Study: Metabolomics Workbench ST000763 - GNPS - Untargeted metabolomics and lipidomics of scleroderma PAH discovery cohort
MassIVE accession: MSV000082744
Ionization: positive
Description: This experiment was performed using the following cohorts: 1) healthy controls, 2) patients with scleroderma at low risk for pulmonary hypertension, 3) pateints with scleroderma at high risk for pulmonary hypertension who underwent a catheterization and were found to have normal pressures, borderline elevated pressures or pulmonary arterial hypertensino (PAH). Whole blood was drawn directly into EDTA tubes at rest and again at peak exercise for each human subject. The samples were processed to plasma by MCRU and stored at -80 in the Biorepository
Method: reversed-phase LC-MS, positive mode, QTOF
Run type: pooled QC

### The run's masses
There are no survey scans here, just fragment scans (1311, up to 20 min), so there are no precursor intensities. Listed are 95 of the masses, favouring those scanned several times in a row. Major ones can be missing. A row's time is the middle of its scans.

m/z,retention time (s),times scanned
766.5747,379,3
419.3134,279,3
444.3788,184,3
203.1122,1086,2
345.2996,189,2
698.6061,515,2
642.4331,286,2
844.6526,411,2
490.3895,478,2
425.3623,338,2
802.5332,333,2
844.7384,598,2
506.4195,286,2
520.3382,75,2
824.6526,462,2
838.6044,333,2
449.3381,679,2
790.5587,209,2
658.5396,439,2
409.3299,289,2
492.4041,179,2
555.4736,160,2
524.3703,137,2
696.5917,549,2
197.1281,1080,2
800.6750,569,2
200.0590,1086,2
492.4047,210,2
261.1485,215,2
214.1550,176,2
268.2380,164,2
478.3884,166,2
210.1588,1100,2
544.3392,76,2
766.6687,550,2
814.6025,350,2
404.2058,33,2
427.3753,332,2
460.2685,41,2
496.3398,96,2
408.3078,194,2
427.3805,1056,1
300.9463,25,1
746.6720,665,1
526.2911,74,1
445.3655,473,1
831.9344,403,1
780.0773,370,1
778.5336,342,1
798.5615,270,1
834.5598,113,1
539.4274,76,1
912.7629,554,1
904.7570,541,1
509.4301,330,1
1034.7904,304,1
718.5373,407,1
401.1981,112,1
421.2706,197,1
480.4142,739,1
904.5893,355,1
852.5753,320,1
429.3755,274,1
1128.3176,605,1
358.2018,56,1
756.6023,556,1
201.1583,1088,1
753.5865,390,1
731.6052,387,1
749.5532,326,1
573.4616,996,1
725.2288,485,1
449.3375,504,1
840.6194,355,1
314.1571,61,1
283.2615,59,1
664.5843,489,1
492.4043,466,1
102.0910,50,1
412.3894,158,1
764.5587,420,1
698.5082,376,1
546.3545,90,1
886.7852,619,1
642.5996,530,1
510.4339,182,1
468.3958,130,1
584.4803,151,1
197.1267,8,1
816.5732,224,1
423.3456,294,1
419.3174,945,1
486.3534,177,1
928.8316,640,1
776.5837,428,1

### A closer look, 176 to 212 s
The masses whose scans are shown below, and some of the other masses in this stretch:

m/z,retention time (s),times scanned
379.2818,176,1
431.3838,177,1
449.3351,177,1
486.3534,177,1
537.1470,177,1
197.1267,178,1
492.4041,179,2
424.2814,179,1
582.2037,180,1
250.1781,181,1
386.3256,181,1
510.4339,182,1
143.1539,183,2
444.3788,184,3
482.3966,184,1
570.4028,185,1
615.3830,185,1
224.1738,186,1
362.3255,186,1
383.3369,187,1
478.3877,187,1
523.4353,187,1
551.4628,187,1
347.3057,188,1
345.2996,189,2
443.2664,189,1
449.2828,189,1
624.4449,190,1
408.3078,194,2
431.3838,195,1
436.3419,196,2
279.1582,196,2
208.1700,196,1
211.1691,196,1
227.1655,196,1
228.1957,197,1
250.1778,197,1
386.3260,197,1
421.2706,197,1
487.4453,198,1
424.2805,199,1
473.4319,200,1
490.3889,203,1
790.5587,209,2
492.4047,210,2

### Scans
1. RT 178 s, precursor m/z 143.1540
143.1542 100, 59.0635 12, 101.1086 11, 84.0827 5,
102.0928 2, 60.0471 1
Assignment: Likely formula C8H18N2 ([M+H]+, ion C8H19N2+).

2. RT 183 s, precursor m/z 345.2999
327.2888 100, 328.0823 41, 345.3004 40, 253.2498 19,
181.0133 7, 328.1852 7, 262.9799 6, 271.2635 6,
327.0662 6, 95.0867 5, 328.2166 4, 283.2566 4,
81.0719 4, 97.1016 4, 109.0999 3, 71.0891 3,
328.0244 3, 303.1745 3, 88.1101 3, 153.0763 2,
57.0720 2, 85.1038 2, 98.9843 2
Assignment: Tentatively the lipid MG 17:0 (C20H40O4, [M+H]+). This scan alone may not settle the call.
Peak assignments:
345.3004 = C20H41O4+ precursor
327.2888 = C20H39O3+
271.2635 = C17H35O2+
95.0867 = C7H11+

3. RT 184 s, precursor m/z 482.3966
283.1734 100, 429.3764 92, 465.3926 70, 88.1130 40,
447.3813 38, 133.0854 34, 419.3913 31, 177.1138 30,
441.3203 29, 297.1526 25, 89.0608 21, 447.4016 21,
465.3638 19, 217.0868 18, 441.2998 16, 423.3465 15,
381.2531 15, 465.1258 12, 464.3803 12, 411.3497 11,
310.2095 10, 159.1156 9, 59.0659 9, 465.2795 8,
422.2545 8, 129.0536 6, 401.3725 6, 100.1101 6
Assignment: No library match. Formula: undetermined. Low-mass fragments fit 89.0608 C4H9O2+, 88.1130 C5H14N+.

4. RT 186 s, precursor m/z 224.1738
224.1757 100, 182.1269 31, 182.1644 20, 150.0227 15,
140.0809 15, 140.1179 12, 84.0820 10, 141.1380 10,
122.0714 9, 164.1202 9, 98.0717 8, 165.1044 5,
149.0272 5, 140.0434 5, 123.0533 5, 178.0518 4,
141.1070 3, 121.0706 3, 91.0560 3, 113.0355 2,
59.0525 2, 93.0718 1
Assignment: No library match. Formula: undetermined. Mass differences fit C2H2O to 182.1644, C3H6 to 182.1269. Low-mass fragments fit 141.1380 C8H17N2+, 140.1179 C7H14N3+, 84.0820 C5H10N+.

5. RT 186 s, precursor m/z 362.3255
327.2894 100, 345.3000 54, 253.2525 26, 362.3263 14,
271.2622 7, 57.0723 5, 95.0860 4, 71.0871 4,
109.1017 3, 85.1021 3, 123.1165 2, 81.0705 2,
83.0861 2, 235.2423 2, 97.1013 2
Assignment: Comes out with scan 2, and the two masses fit one molecule, C20H40O4, as [M+H]+ there and [M+NH4]+ here. Probably MG 17:0, C20H40O4, as [M+NH4]+.
Peak assignments:
362.3263 = C20H44NO4+ precursor
345.3000 = C20H41O4+
327.2894 = C20H39O3+
271.2622 = C17H35O2+
253.2525 = C17H33O+
95.0860 = C7H11+

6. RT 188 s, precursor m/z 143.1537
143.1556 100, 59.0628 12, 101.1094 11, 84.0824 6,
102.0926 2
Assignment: Ion formula probably C8H19N2+. The call may need more than this one scan.

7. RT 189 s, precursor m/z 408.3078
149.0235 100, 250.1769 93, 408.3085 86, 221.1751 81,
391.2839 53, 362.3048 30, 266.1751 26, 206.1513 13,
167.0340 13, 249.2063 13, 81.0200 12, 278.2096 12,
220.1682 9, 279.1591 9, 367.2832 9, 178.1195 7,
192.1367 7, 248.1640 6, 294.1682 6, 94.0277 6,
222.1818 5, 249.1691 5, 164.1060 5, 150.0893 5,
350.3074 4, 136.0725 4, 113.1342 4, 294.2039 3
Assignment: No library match. Ranked ion formulas (unconfirmed): C22H43NNaO4+ 0.13. Mass differences fit NH3 to 391.2839, CH2O2 to 362.3048.

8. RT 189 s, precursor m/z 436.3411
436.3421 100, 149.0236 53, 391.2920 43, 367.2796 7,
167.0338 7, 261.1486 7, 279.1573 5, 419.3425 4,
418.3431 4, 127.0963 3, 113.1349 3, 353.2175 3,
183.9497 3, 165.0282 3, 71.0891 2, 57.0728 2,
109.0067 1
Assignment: Ion formula probably C26H46NO4+. This scan alone may not settle the call.
Peak assignments:
436.3421 = C26H46NO4+ precursor
167.0338 = C8H7O4+
149.0236 = C8H5O3+

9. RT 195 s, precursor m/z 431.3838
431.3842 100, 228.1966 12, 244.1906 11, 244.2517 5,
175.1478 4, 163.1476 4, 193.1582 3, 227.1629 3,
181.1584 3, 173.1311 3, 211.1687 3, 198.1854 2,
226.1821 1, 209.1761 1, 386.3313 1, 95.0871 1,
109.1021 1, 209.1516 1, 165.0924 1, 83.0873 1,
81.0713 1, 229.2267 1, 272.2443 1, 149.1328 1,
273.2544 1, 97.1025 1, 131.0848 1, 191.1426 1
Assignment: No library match. Ranked ion formulas (unconfirmed): C24H51N2O4+ 0.21. Low-mass fragments fit 165.0924 C10H13O2+, 149.1328 C11H17+, 109.1021 C8H13+.

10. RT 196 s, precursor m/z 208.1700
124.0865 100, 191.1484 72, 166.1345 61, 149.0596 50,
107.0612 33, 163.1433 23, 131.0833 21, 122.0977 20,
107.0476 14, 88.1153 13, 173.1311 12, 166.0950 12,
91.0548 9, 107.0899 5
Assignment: Ion formula probably C13H22NO+.

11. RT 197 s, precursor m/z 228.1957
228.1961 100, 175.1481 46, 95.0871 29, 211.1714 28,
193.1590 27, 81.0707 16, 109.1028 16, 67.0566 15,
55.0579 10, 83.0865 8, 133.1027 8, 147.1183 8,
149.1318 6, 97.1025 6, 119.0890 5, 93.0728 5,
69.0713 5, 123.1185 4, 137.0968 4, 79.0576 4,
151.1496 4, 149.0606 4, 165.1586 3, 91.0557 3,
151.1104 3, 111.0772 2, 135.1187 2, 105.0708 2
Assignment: Composition C13H26NO2+; not identified further.

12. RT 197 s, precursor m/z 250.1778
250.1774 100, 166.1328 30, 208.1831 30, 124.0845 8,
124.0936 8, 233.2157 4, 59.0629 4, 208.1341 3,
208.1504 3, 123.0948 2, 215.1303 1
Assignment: Composition C13H25NNaO2+; not identified further. Another ion of the same compound would help confirm this.

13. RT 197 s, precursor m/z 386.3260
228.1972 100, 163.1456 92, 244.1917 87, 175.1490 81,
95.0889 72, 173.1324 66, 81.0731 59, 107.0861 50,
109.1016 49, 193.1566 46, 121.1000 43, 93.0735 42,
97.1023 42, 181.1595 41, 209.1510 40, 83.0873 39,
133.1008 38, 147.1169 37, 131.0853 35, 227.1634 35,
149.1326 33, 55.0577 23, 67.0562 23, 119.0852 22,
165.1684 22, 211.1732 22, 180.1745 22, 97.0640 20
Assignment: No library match. Formula: undetermined. Low-mass fragments fit 173.1324 C13H17+, 149.1326 C11H17+, 147.1169 C11H15+, 133.1008 C10H13+, 131.0853 C10H11+, 119.0852 C9H11+, 109.1016 C8H13+, 107.0861 C8H11+, 97.1023 C7H13+.

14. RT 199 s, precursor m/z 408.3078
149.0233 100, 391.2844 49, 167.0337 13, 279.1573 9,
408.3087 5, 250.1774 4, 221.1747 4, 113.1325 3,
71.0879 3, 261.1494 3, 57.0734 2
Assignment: Likely formula C24H38O4 ([M+NH4]+, ion C24H42NO4+). Likely class: Benzene and substituted derivatives.
Peak assignments:
408.3087 = C24H42NO4+ precursor
391.2844 = C24H39O4+
221.1747 = C11H25O4+
167.0337 = C8H7O4+
149.0233 = C8H5O3+

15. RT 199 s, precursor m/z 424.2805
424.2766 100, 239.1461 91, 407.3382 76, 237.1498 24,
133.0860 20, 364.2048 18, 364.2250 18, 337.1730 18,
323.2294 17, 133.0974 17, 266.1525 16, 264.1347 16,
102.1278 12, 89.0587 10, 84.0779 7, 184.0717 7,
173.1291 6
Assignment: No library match. Formula: undetermined. Low-mass fragments fit 133.0974 C5H13N2O2+, 102.1278 C6H16N+.

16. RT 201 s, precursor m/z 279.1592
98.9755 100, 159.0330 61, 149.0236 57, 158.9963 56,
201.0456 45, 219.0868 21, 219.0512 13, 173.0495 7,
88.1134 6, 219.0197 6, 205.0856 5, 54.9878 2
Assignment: Ion formula probably C16H23O4+. May be an in-source fragment. Much of the strong signal is not assigned to this ion.

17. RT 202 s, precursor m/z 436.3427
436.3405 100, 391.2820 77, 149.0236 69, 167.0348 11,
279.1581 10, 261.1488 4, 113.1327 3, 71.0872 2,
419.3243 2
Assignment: Likely formula C26H42O4 ([M+NH4]+, ion C26H46NO4+). Likely class: Benzene and substituted derivatives.
Peak assignments:
436.3405 = C26H46NO4+ precursor
279.1581 = C16H23O4+
167.0348 = C8H7O4+
149.0236 = C8H5O3+

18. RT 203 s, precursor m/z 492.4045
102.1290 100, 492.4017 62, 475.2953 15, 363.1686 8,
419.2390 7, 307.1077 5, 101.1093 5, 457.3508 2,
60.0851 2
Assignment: Ion formula probably C28H55NNaO4+. Another ion of the same compound would help confirm this.
Peak assignments:
492.4017 = C28H55NNaO4+ precursor
102.1290 = C6H16N+

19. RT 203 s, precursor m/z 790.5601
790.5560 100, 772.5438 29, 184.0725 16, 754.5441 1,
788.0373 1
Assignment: Ion formula probably C42H81NO10P+. This scan alone may not settle the call.

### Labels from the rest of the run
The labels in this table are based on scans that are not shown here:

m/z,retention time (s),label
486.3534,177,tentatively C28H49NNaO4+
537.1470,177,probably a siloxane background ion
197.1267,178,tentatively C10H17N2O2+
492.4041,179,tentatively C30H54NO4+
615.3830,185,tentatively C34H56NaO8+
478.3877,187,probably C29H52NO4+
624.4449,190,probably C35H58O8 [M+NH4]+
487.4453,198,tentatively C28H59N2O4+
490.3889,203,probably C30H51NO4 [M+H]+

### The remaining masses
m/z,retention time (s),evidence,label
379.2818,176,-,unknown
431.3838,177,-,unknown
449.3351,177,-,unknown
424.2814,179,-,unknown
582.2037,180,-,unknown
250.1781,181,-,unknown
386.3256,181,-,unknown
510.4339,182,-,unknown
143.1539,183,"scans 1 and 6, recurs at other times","probably C8H18N2 [M+H]+ (perhaps background, or a peak's tail)"
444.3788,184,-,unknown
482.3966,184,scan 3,unknown
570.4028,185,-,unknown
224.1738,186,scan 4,unknown
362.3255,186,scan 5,"likely MG 17:0, C20H40O4 [M+NH4]+"
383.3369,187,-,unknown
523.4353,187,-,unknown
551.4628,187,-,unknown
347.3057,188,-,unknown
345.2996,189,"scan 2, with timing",probably [M+H]+ of the molecule that gives 362.3255 (likely MG 17:0)
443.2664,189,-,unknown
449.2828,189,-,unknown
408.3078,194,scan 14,probably C24H38O4 [M+NH4]+
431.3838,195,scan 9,unknown
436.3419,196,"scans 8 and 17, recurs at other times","probably C26H42O4 [M+NH4]+ (perhaps background, or a peak's tail)"
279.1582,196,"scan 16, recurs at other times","tentatively C16H23O4+ (the spectrum may be mixed) (perhaps background, or a peak's tail)"
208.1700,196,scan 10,tentatively C13H22NO+
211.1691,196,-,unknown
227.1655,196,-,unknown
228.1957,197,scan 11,probably C13H26NO2+
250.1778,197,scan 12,probably C13H25NNaO2+
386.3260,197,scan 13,unknown
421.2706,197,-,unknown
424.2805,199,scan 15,unknown
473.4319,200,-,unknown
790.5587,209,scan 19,tentatively C42H81NO10P+
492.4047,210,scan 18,tentatively C28H55NNaO4+

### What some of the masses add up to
- At 186 s, 2 masses probably come from one molecule, likely MG 17:0 (C20H40O4): 362.3255 [M+NH4]+ and 345.2996 [M+H]+.